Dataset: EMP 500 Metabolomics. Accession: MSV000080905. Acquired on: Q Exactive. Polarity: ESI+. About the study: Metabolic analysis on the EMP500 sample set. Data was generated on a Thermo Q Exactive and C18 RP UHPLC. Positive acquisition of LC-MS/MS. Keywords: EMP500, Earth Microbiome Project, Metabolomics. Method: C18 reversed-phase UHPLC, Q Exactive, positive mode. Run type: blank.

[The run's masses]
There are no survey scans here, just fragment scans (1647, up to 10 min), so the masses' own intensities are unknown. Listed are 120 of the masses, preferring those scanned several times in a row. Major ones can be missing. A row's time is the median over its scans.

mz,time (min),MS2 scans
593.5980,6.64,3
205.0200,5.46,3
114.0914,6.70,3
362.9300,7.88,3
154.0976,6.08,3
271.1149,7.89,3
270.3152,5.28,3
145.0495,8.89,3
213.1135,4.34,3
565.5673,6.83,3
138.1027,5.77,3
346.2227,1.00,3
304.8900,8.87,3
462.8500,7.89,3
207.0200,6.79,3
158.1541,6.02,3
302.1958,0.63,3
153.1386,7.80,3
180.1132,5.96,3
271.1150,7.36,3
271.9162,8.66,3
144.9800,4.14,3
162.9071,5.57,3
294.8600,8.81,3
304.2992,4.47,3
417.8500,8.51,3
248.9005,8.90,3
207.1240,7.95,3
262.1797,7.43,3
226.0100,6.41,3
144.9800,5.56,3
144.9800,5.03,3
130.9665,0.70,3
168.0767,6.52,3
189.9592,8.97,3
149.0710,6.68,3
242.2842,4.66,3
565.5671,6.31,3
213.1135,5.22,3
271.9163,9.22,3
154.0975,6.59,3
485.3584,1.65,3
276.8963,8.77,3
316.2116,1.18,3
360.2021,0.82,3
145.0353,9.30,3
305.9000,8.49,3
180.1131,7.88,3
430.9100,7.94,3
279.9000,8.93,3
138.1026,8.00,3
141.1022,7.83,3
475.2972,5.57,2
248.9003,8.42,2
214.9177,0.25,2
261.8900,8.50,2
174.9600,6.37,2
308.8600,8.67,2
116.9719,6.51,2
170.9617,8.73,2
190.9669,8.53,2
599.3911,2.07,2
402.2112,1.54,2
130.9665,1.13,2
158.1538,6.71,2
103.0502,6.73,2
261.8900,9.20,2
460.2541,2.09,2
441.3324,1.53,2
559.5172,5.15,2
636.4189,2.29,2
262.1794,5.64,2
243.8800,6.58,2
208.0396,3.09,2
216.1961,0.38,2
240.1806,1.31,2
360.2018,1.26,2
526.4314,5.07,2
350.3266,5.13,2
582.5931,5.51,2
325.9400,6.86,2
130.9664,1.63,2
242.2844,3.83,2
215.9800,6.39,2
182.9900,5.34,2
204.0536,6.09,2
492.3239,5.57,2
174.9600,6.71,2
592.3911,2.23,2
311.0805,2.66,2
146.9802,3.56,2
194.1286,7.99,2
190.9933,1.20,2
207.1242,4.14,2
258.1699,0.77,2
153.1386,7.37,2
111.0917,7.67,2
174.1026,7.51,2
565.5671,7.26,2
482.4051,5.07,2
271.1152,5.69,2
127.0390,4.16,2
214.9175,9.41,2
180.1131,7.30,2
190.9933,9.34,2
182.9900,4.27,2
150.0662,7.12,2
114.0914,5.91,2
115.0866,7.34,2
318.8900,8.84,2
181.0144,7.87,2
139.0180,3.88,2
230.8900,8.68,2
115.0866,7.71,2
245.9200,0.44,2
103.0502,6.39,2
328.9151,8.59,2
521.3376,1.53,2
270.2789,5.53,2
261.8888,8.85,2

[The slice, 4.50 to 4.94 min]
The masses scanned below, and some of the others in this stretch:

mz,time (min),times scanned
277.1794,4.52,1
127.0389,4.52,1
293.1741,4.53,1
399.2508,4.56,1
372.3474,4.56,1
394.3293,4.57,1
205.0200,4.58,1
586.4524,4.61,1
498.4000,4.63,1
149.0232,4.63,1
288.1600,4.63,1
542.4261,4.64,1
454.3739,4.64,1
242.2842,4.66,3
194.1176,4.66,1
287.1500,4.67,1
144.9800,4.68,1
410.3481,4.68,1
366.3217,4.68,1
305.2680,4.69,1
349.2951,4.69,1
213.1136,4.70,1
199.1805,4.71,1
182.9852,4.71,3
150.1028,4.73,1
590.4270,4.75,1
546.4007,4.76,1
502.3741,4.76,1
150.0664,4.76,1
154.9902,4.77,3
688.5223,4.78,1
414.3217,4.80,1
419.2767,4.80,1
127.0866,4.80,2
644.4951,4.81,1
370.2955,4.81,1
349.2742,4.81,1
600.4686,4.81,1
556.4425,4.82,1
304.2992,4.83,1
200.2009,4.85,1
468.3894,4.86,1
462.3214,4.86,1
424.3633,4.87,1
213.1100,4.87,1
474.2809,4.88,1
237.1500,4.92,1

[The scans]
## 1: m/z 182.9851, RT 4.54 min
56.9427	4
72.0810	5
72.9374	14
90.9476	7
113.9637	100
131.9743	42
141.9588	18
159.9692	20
Likely inorganic or metal-containing ion.

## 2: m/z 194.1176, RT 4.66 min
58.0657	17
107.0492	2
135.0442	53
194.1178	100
Ion C11H16NO2+, likely [M]+ of C11H16NO2; structure open.
Peak formulas, by exact mass: 58.0657: C3H8N+; 107.0492: C7H7O+; 135.0442: C8H7O2+; 194.1178: C11H16NO2+ precursor
Structure candidates for C11H16NO2 [M]+, most likely first: (4-carboxyphenyl)methyl-trimethylazanium, C[N+](C)(C)Cc1ccc(C(=O)O)cc1 57%; (3-carboxyphenyl)methyl-trimethylazanium, C[N+](C)(C)Cc1cccc(C(=O)O)c1 6%; other 37%

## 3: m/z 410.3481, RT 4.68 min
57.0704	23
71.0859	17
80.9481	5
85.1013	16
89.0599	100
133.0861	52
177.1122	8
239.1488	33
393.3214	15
Tentatively 2-[2-[2-[2-(2-undecoxyethoxy)ethoxy]ethoxy]ethoxy]ethanol, CCCCCCCCCCCOCCOCCOCCOCCOCCO or a related isomer (C21H44O6, [M+NH4]+). Likely class: Organooxygen compounds.
Peak formulas, by exact mass: 57.0704: C4H9+; 71.0859: C5H11+; 85.1013: C6H13+; 239.1488: C10H23O6+; 393.3214: C21H45O6+

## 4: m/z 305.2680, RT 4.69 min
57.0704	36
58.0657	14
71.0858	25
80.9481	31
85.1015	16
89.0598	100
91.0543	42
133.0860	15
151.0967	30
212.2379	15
Tentatively 2-[2-(2-undecoxyethoxy)ethoxy]ethanol, CCCCCCCCCCCOCCOCCOCCO or a related isomer (C17H36O4, [M+H]+). Likely class: Organooxygen compounds.
Peak formulas, by exact mass: 57.0704: C4H9+; 71.0858: C5H11+; 85.1015: C6H13+; 91.0543: C7H7+; 151.0967: C6H15O4+

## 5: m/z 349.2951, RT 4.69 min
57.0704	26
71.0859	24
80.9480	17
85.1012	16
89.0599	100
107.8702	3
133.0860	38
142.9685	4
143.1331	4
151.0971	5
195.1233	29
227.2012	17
Likely 2-[2-[2-(2-undecoxyethoxy)ethoxy]ethoxy]ethanol, CCCCCCCCCCCOCCOCCOCCOCCO or a close isomer (C19H40O5, [M+H]+). Likely class: Organooxygen compounds.
Peak formulas, by exact mass: 57.0704: C4H9+; 71.0859: C5H11+; 85.1012: C6H13+; 151.0971: C6H15O4+; 195.1233: C8H19O5+

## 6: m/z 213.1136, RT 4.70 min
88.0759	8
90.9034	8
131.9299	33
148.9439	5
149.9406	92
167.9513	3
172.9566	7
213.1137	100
Likely inorganic or metal-containing ion.

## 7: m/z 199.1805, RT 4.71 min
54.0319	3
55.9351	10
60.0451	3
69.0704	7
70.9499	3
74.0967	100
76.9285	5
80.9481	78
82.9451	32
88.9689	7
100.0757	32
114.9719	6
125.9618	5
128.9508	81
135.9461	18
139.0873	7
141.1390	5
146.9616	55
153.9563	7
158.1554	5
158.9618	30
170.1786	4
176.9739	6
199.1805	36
Tentative composition C11H23N2O+. Much of the strong signal is not assigned to this ion.

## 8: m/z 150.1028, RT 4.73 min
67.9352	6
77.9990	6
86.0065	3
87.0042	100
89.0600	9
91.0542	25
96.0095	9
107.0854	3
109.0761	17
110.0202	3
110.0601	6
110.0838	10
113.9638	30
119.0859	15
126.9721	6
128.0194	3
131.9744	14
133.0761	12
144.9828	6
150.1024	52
The ion is C8H12N3+. A better scan would help confirm this.

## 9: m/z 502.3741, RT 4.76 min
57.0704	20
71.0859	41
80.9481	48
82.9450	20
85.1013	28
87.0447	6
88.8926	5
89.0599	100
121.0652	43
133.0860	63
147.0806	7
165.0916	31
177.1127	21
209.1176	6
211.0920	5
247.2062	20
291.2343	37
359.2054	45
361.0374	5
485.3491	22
Ion C27H52NO7+, likely [M+NH4]+ of C27H48O7; structure open. Likely class: Benzene and substituted derivatives.
Peak formulas, by exact mass: 57.0704: C4H9+; 71.0859: C5H11+; 85.1013: C6H13+; 87.0447: C4H7O2+; 121.0652: C8H9O+; 147.0806: C10H11O+; 165.0916: C10H13O2+; 209.1176: C12H17O3+; 247.2062: C17H27O+; 359.2054: C18H31O7+; 485.3491: C27H49O7+
Structure candidates for C27H48O7 [M+NH4]+, most likely first: CCCCCCC(C)(C)c1ccc(OCCOCCOCCOCCOCCOCCO)cc1 21%; CCCCCCCCCc1ccc(OCCOCCOCCOCCOCCOCCO)cc1 14%; other 65%

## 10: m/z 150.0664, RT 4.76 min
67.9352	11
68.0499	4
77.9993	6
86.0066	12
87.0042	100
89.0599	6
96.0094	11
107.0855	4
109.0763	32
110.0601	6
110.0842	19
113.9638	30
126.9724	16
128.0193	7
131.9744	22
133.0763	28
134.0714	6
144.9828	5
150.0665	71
Tentative composition C7H8N3O+. This ion alone may not settle the call.

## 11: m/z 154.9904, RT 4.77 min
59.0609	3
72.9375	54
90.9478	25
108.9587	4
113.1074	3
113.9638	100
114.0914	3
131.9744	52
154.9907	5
Likely inorganic or metal-containing ion.

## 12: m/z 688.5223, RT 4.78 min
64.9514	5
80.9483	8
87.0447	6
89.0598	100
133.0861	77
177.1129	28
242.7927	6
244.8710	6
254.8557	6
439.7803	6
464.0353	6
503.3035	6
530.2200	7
Ion C34H74NO12+, likely [M+NH4]+ of C34H70O12; structure open. Likely class: Organooxygen compounds.
Peak formulas, by exact mass: 87.0447: C4H7O2+; 89.0598: C4H9O2+; 133.0861: C6H13O3+; 177.1129: C8H17O4+; 503.3035: C22H47O12+
Structure candidates for C34H70O12 [M+NH4]+, most likely first: CCCCCCCCCCCCOCCOCCOCCOCCOCCOCCOCCOCCOCCOCCOCCO 36%; CCCCCCCCCCC(C)OCCOCCOCCOCCOCCOCCOCCOCCOCCOCCOCCO (in silico) 4%; other 60%

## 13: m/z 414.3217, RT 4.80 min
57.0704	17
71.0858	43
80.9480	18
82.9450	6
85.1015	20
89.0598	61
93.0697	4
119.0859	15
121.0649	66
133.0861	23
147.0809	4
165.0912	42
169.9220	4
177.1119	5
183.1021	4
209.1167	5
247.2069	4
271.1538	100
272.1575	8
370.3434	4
Tentatively nonoxynol 4, CCCCCCCCCc1ccc(OCCOCCOCCOCCO)cc1 or a related isomer (C23H40O5, [M+NH4]+).
Peak formulas, by exact mass: 57.0704: C4H9+; 71.0858: C5H11+; 85.1015: C6H13+; 93.0697: C7H9+; 119.0859: C9H11+; 121.0649: C8H9O+; 165.0912: C10H13O2+; 209.1167: C12H17O3+; 271.1538: C14H23O5+

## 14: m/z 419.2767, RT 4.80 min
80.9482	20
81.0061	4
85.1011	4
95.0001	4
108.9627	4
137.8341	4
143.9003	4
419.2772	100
Elutes with scan 13, and the two masses fit one molecule, C23H40O5, as [M+NH4]+ there and [M+Na]+ here. So this ion is probably C23H40NaO5+.

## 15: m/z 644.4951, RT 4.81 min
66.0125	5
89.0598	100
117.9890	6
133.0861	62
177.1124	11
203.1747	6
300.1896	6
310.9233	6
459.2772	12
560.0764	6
Ion C32H70NO11+, likely [M+NH4]+ of C32H66O11; structure open. Likely class: Organooxygen compounds.
Peak formulas, by exact mass: 89.0598: C4H9O2+; 133.0861: C6H13O3+; 177.1124: C8H17O4+
Structure candidates for C32H66O11 [M+NH4]+, most likely first: CCCCCCCCCCCCOCCOCCOCCOCCOCCOCCOCCOCCOCCOCCO 37%; CC(C)CC(C)CC(CC(C)C)OCCOCCOCCOCCOCCOCCOCCOCCOCCOCCO 6%; CCCCCCCCCCC(C)OCCOCCOCCOCCOCCOCCOCCOCCOCCOCCO (in silico) 4%; other 53%

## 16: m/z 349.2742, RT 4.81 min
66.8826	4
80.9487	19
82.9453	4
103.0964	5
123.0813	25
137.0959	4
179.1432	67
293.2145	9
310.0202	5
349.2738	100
Tentative composition C22H37O3+.
Peak formulas, by exact mass: 123.0813: C8H11O+; 137.0959: C9H13O+; 179.1432: C12H19O+; 349.2738: C22H37O3+ precursor
Structure candidates for C22H36O3 [M+H]+, most likely first: 12,15-Epoxy-13,14-dimethyleicosa-10,12,14-trienoic acid, CCCCCc1oc(C=CCCCCCCCCC(=O)O)c(C)c1C 25%; other 75%

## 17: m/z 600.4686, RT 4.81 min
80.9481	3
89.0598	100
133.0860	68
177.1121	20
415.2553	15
Likely Polidocanol, CCCCCCCCCCCCOCCOCCOCCOCCOCCOCCOCCOCCOCCO or a close isomer (C30H62O10, [M+NH4]+). Likely class: Organooxygen compounds.
Peak formulas, by exact mass: 89.0598: C4H9O2+; 133.0860: C6H13O3+; 177.1121: C8H17O4+; 415.2553: C18H39O10+

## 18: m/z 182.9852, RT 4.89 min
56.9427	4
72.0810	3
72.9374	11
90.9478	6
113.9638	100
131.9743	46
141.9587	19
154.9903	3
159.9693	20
Likely inorganic or metal-containing ion.

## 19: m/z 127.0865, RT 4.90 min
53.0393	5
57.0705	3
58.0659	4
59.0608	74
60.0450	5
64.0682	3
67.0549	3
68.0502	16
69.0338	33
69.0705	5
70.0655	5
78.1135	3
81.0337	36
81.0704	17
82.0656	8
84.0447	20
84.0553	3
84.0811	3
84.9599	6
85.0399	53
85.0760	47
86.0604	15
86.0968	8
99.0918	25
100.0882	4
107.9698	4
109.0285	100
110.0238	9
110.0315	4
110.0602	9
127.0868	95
Ion C6H11N2O+, likely [M+H]+ of C6H10N2O; structure open.
Peak formulas, by exact mass: 53.0393: C4H5+; 58.0659: C3H8N+; 59.0608: C2H7N2+; 60.0450: C2H6NO+; 68.0502: C4H6N+; 69.0338: C4H5O+; 69.0705: C5H9+; 70.0655: C4H8N+; 81.0337: C5H5O+; 82.0656: C5H8N+; 84.0447: C4H6NO+; 85.0399: C3H5N2O+; 85.0760: C4H9N2+; 86.0604: C4H8NO+; 99.0918: C5H11N2+; 110.0602: C6H8NO+; 127.0868: C6H11N2O+ precursor
Structure candidates for C6H10N2O [M+H]+, most likely first: 2,4-dimethyl-4,5-dihydro-1H-pyrimidin-6-one, CC1=NC(C)CC(=O)N1 51%; 2,5-dimethyl-4,5-dihydro-1H-pyrimidin-6-one, CC1=NCC(C)C(=O)N1 12%; 2-methyl-1,4,5,6-tetrahydro-1,3-diazepin-7-one, CC1=NCCCC(=O)N1 5%; other 32%

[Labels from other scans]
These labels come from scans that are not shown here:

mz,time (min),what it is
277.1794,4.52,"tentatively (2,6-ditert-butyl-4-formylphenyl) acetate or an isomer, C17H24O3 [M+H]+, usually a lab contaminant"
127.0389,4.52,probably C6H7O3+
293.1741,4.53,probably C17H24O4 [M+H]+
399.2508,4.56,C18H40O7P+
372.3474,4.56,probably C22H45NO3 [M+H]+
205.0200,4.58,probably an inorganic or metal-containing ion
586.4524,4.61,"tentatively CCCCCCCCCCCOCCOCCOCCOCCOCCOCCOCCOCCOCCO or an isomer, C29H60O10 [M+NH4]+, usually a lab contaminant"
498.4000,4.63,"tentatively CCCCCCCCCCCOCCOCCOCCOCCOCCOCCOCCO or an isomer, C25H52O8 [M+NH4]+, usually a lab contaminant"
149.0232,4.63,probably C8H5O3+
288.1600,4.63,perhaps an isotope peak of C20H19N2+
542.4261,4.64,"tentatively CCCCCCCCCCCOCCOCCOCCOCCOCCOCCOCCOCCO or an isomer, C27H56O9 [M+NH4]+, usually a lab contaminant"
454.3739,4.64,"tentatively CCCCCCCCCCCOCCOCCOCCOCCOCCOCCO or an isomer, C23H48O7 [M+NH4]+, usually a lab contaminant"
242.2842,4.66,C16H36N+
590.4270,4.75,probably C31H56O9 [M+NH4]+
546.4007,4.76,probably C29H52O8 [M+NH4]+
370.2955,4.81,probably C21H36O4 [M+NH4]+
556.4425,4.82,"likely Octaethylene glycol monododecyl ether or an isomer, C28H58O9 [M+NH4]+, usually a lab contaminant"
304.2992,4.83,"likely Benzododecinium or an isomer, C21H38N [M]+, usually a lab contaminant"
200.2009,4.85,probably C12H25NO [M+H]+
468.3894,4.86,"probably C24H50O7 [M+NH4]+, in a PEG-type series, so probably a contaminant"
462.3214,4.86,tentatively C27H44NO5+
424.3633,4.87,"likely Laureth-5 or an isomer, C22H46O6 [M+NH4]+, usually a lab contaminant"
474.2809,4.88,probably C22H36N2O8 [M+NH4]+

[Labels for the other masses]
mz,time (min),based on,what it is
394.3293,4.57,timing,probably [M+Na]+ of the molecule that gives 372.3474 (C22H45NO3)
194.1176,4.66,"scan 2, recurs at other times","probably C11H16NO2 [M]+ (perhaps background, or a peak's tail)"
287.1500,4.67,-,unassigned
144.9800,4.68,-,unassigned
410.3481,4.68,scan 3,"tentatively 2-[2-[2-[2-(2-undecoxyethoxy)ethoxy]ethoxy]ethoxy]ethanol or an isomer, C21H44O6 [M+NH4]+, usually a lab contaminant"
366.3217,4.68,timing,"probably [M+NH4]+ of the molecule that gives 349.2951 (C19H40O5), usually a lab contaminant"
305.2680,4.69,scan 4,"tentatively 2-[2-(2-undecoxyethoxy)ethoxy]ethanol or an isomer, C17H36O4 [M+H]+, usually a lab contaminant"
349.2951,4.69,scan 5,"likely 2-[2-[2-(2-undecoxyethoxy)ethoxy]ethoxy]ethanol or an isomer, C19H40O5 [M+H]+, usually a lab contaminant"
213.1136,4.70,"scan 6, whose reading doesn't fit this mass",unassigned
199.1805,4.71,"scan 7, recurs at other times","tentatively C11H23N2O+ (the spectrum may be mixed) (perhaps background, or a peak's tail)"
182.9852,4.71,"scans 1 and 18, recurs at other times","probably an inorganic or metal-containing ion (perhaps background, or a peak's tail)"
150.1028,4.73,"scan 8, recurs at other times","probably C8H12N3+ (perhaps background, or a peak's tail)"
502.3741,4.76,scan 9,probably C27H48O7 [M+NH4]+
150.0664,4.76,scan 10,tentatively C7H8N3O+
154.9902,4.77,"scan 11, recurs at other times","probably an inorganic or metal-containing ion (perhaps background, or a peak's tail)"
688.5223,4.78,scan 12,"probably C34H70O12 [M+NH4]+, in a PEG-type series, so probably a contaminant"
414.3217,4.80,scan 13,"tentatively nonoxynol 4 or an isomer, C23H40O5 [M+NH4]+, usually a lab contaminant"
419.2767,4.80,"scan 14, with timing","probably [M+Na]+ of the molecule that gives 414.3217 (tentatively nonoxynol 4 or an isomer), usually a lab contaminant"
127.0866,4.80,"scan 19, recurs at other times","probably C6H10N2O [M+H]+ (perhaps background, or a peak's tail)"
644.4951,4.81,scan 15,"probably C32H66O11 [M+NH4]+, in a PEG-type series, so probably a contaminant"
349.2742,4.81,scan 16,tentatively C22H37O3+
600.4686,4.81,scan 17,"likely Polidocanol or an isomer, C30H62O10 [M+NH4]+, usually a lab contaminant"
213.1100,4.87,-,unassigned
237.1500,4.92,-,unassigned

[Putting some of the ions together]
- At 4.56 min, 2 masses probably come from one molecule, C22H45NO3: 372.3474 [M+H]+ and 394.3293 [M+Na]+.
- At 4.69 min, 2 masses probably come from one molecule, likely 2-[2-[2-(2-undecoxyethoxy)ethoxy]ethoxy]ethanol or an isomer (C19H40O5), usually a lab contaminant: 349.2951 [M+H]+ and 366.3217 [M+NH4]+.
- At 4.80 min, 2 masses probably come from one molecule, tentatively nonoxynol 4 or an isomer (C23H40O5), usually a lab contaminant: 414.3217 [M+NH4]+ and 419.2767 [M+Na]+.